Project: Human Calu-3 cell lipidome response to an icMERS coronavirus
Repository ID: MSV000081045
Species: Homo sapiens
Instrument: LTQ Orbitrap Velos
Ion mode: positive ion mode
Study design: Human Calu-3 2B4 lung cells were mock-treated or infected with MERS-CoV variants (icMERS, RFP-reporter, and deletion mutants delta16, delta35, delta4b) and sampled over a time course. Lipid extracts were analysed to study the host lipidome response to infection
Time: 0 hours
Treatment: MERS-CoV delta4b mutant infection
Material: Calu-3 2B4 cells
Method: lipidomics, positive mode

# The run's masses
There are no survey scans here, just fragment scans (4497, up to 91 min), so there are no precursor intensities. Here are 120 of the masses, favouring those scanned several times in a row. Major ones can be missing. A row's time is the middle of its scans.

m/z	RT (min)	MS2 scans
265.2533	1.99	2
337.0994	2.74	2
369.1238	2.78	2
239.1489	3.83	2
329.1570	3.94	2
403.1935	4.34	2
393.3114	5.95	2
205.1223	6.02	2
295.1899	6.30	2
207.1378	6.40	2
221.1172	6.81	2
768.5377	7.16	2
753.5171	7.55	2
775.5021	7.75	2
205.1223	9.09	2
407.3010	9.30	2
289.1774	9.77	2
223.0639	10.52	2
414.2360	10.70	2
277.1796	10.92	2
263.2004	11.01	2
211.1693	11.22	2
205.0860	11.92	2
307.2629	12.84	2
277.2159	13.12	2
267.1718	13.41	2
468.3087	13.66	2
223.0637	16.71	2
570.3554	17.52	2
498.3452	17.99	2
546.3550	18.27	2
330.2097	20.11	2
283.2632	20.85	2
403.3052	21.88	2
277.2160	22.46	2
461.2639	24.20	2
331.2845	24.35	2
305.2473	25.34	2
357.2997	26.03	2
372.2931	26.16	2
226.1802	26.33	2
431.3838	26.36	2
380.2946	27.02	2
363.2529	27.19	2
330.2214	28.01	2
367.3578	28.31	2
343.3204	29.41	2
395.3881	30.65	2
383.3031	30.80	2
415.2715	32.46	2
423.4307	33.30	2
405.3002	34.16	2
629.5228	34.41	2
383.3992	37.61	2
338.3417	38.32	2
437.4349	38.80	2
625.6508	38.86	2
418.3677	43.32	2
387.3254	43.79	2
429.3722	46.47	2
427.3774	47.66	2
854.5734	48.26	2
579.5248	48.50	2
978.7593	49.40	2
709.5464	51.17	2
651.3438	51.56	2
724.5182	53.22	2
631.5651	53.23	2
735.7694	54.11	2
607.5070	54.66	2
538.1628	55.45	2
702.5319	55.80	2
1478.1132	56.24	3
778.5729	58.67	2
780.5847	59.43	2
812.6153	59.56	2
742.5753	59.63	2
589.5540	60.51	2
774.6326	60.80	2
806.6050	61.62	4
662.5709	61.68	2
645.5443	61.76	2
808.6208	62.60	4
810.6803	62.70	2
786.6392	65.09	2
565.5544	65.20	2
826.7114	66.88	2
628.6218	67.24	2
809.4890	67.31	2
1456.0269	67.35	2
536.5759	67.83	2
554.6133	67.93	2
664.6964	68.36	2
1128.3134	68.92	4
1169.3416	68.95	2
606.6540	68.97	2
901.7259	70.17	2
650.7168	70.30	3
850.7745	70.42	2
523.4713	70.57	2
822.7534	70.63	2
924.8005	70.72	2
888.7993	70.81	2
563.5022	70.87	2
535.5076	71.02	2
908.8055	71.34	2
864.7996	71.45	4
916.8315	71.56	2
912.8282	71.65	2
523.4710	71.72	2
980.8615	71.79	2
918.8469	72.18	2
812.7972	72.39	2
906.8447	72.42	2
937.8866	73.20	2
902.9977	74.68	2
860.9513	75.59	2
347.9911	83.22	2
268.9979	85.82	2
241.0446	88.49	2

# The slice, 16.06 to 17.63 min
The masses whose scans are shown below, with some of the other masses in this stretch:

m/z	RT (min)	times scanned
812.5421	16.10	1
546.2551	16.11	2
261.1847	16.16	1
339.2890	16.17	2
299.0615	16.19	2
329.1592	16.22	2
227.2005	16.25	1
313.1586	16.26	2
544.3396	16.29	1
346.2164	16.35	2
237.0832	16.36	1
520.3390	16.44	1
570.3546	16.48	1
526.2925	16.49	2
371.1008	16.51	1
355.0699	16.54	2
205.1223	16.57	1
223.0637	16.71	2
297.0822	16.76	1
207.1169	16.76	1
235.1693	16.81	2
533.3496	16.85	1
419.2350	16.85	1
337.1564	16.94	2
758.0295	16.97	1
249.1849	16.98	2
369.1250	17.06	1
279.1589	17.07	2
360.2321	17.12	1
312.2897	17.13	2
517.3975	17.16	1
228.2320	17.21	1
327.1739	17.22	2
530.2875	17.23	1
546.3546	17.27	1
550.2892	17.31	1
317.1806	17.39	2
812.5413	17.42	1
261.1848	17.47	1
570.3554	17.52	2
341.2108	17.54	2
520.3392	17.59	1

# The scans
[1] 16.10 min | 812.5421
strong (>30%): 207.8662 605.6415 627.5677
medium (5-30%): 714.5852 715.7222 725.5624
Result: Best ion formula, uncertain: C44H79NO10P+. This scan alone may not settle the call.

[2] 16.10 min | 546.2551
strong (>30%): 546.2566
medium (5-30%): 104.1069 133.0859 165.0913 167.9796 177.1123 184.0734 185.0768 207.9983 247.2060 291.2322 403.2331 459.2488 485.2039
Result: Fragments with one fitting formula: 165.0913 C10H13O2+, 133.0859 C6H13O3+, 104.1069 C5H14NO+. Possible markers: 133.0859 (polyethylene glycol unit), 104.1069 (choline). No confident formula. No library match.

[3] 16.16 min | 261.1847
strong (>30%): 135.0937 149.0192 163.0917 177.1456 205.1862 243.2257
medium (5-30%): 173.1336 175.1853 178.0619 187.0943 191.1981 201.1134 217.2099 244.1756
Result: Best ion formula, uncertain: C17H25O2+. This scan alone may not settle the call. Some main peaks are unassigned, so the spectrum may be mixed.

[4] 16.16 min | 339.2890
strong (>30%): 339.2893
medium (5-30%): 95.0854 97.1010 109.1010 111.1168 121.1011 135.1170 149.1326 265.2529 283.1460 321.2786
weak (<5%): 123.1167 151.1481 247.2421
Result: Ion formula C21H39O3+; adduct and structure open.
Fragment ions:
  m/z 95.0854 C7H11+
  m/z 97.1010 C7H13+
  m/z 109.1010 C8H13+
  m/z 111.1168 C8H15+
  m/z 121.1011 C9H13+
  m/z 123.1167 C9H15+
  m/z 135.1170 C10H15+
  m/z 149.1326 C11H17+
  m/z 151.1481 C11H19+
  m/z 247.2421 C18H31+ (loss of C3H8O3)
  m/z 265.2529 C18H33O+ (loss of C3H6O2)
  m/z 321.2786 C21H37O2+ (loss of H2O)
  m/z 339.2893 C21H39O3+ precursor

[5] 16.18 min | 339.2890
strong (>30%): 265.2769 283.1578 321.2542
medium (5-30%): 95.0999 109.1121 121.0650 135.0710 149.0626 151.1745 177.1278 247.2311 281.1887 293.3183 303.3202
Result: Ion formula C21H39O3+; adduct and structure open. This scan alone may not settle the call. Some main peaks are unassigned, so the spectrum may be mixed.

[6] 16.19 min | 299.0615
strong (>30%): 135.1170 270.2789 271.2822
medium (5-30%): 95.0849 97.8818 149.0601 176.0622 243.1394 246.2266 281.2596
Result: Fragments with one fitting formula: 95.0849 C7H11+. No confident formula. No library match.

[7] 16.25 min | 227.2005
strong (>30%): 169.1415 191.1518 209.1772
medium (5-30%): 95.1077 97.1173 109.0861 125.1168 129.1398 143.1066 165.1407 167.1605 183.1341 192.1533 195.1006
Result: Best ion formula, uncertain: C14H27O2+. Some main peaks are unassigned, so the spectrum may be mixed.

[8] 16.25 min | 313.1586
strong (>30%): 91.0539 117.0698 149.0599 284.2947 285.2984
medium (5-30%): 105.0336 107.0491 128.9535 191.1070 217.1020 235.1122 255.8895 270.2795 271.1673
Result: Best ion formula, uncertain: C23H21O+. This spectrum alone may not be enough to confirm it.

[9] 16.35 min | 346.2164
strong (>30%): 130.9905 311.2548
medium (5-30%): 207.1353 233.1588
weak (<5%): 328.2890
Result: Best ion formula, uncertain: C24H28NO+. This scan alone may not settle the call. Some main peaks are unassigned, so the spectrum may be mixed.

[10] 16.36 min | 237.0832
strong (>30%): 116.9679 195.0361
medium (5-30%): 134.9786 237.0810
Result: Reads as inorganic or metal-containing ion.

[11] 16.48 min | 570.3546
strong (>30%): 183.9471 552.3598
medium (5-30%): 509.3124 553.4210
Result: Ion formula C30H53NO7P+; adduct and structure open. This scan alone may not settle the call. Some main peaks are unassigned, so the spectrum may be mixed.

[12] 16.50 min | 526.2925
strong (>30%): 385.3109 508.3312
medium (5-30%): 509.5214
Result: Ion formula C27H45NO7P+; adduct and structure open. This scan alone may not settle the call. Some main peaks are unassigned, so the spectrum may be mixed.

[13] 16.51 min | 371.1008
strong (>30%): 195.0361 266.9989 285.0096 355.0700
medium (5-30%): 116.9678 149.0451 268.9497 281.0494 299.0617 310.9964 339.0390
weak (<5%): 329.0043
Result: Reads as siloxane background ion.

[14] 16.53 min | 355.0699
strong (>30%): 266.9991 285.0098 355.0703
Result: Reads as siloxane background ion.

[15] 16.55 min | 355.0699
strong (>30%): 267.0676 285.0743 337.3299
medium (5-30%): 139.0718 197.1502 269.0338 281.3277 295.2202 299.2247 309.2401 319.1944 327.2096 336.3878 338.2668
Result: Reads as siloxane background ion. This scan alone may not settle the call.

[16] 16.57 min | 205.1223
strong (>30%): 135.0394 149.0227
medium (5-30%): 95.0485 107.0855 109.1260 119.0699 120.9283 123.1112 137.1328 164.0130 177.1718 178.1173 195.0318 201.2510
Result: Ion formula C13H17O2+; adduct and structure open. This scan alone may not settle the call. Some main peaks are unassigned, so the spectrum may be mixed.

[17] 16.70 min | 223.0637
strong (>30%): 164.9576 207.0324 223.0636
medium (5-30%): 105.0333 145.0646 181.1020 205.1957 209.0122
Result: Reads as siloxane background ion. This scan alone may not settle the call.

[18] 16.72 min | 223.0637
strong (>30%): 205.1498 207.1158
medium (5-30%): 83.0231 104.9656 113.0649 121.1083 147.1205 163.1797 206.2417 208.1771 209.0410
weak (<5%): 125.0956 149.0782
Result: Reads as siloxane background ion. This scan alone may not settle the call.

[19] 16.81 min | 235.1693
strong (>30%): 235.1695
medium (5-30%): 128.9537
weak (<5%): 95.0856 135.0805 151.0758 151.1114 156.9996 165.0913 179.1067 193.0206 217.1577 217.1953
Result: C15H23O2+; most likely C15H22O2 as [M+H]+. No structure assigned.

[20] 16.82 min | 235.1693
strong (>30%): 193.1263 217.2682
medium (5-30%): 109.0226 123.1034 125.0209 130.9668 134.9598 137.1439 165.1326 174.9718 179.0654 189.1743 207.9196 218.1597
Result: Best ion formula, uncertain: C15H23O2+. This scan alone may not settle the call. Some main peaks are unassigned, so the spectrum may be mixed.

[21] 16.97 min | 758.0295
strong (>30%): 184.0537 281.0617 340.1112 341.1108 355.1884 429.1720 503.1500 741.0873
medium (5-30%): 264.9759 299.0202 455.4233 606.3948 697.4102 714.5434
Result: Reads as siloxane background ion. This scan alone may not settle the call.

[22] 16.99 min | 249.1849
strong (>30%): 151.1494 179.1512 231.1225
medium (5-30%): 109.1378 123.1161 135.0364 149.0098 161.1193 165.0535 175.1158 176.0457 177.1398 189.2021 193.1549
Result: Ion formula C16H25O2+; adduct and structure open. This scan alone may not settle the call. Some main peaks are unassigned, so the spectrum may be mixed.

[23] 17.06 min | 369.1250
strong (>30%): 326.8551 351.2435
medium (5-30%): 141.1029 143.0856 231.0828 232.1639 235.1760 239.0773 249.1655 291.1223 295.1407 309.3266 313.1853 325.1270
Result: Ion formula C21H22O4P+; adduct and structure open. This scan alone may not settle the call. Some main peaks are unassigned, so the spectrum may be mixed.

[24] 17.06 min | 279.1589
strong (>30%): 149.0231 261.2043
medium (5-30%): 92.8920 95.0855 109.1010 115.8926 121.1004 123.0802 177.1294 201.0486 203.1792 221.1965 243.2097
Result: C16H23O4+; most likely C16H22O4 as [M+H]+. No structure assigned.

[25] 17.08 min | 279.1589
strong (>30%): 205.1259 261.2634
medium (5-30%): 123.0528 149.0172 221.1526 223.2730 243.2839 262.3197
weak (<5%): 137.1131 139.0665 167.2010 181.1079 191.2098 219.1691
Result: Best ion formula, uncertain: C16H23O4+. Some main peaks are unassigned, so the spectrum may be mixed.

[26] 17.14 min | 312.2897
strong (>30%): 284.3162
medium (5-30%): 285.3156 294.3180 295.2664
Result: Best ion formula, uncertain: C19H38NO2+. Some main peaks are unassigned, so the spectrum may be mixed.

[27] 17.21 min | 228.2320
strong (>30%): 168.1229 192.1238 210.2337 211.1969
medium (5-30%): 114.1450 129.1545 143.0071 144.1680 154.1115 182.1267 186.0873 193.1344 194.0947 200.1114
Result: Best ion formula, uncertain: C14H30NO+. This scan alone may not settle the call. Some main peaks are unassigned, so the spectrum may be mixed.

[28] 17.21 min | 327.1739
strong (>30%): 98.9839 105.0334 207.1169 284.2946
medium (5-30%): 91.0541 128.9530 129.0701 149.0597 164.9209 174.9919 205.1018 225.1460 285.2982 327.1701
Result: Best ion formula, uncertain: C24H23O+.

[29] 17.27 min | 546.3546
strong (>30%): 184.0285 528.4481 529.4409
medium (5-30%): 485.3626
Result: Best ion formula, uncertain: C28H53NO7P+. This scan alone may not settle the call. Some main peaks are unassigned, so the spectrum may be mixed.

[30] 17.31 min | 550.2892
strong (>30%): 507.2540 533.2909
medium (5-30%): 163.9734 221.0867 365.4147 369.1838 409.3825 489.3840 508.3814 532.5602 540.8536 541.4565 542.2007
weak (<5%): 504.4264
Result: Ion formula C27H46NNaO7P+; adduct and structure open. This scan alone may not settle the call. Some main peaks are unassigned, so the spectrum may be mixed.

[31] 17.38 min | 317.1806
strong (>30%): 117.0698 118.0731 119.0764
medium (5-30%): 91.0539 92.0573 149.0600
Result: Fragments with one fitting formula: 117.0698 C9H9+, 91.0539 C7H7+. No confident formula. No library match.

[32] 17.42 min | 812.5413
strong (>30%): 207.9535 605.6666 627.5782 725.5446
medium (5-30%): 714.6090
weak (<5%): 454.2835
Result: Best ion formula, uncertain: C44H79NO10P+. This scan alone may not settle the call.

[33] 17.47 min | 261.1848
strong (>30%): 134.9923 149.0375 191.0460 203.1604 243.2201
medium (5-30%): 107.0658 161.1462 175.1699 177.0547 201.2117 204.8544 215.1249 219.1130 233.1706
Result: Ion formula C17H25O2+; adduct and structure open. This scan alone may not settle the call. Some main peaks are unassigned, so the spectrum may be mixed.

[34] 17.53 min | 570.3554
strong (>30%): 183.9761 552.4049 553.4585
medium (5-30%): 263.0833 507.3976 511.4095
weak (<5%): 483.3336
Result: Ion formula C30H53NO7P+; adduct and structure open. This scan alone may not settle the call. Some main peaks are unassigned, so the spectrum may be mixed.

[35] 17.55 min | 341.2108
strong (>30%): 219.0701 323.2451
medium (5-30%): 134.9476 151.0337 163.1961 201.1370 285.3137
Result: Ion formula C22H29O3+; adduct and structure open. This scan alone may not settle the call. Some main peaks are unassigned, so the spectrum may be mixed.

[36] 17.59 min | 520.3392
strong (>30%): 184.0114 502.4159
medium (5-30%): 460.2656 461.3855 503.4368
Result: Ion formula C26H51NO7P+; adduct and structure open. This scan alone may not settle the call. Some main peaks are unassigned, so the spectrum may be mixed.

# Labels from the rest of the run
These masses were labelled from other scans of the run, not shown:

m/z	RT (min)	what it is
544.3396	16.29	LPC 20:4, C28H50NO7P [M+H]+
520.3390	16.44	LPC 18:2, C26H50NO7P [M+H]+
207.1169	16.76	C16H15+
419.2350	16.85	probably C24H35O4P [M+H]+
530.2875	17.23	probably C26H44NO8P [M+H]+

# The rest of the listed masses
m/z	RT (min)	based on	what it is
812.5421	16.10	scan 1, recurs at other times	tentatively C44H79NO10P+ (perhaps background, or a peak's tail)
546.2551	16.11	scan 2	unknown
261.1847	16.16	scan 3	tentatively C17H25O2+ (the spectrum may be mixed)
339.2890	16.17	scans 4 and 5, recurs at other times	C21H39O3+ (perhaps background, or a peak's tail)
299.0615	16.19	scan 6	unknown
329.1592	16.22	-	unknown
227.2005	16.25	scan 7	tentatively C14H27O2+ (the spectrum may be mixed)
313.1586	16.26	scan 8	tentatively C23H21O+
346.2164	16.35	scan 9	tentatively C24H28NO+ (the spectrum may be mixed)
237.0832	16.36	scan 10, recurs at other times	probably an inorganic or metal-containing ion (perhaps background, or a peak's tail)
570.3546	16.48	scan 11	probably C30H53NO7P+ (the spectrum may be mixed)
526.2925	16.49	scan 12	probably C27H45NO7P+ (the spectrum may be mixed)
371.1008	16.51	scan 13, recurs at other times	probably a siloxane background ion (perhaps background, or a peak's tail)
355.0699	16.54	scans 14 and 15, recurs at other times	probably a siloxane background ion (perhaps background, or a peak's tail)
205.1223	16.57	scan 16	probably C13H17O2+ (the spectrum may be mixed)
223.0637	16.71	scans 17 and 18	probably a siloxane background ion
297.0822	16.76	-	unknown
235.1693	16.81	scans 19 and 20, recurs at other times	probably C15H22O2 [M+H]+ (perhaps background, or a peak's tail)
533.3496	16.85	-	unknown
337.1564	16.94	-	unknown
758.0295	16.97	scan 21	probably a siloxane background ion
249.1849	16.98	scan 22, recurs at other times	probably C16H25O2+ (the spectrum may be mixed) (perhaps background, or a peak's tail)
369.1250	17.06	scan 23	probably C21H22O4P+ (the spectrum may be mixed)
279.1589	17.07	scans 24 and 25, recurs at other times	probably C16H22O4 [M+H]+ (perhaps background, or a peak's tail)
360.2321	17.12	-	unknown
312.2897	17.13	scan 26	tentatively C19H38NO2+ (the spectrum may be mixed)
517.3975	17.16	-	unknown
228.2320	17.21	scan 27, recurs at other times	tentatively C14H30NO+ (the spectrum may be mixed) (perhaps background, or a peak's tail)
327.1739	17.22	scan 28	tentatively C24H23O+
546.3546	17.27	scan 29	tentatively C28H53NO7P+ (the spectrum may be mixed)
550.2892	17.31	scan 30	probably C27H46NNaO7P+ (the spectrum may be mixed)
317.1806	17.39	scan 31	unknown
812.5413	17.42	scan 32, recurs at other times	tentatively C44H79NO10P+ (perhaps background, or a peak's tail)
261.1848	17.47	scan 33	probably C17H25O2+ (the spectrum may be mixed)
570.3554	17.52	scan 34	probably C30H53NO7P+ (the spectrum may be mixed)
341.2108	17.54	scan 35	probably C22H29O3+ (the spectrum may be mixed)
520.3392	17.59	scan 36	probably C26H51NO7P+ (the spectrum may be mixed)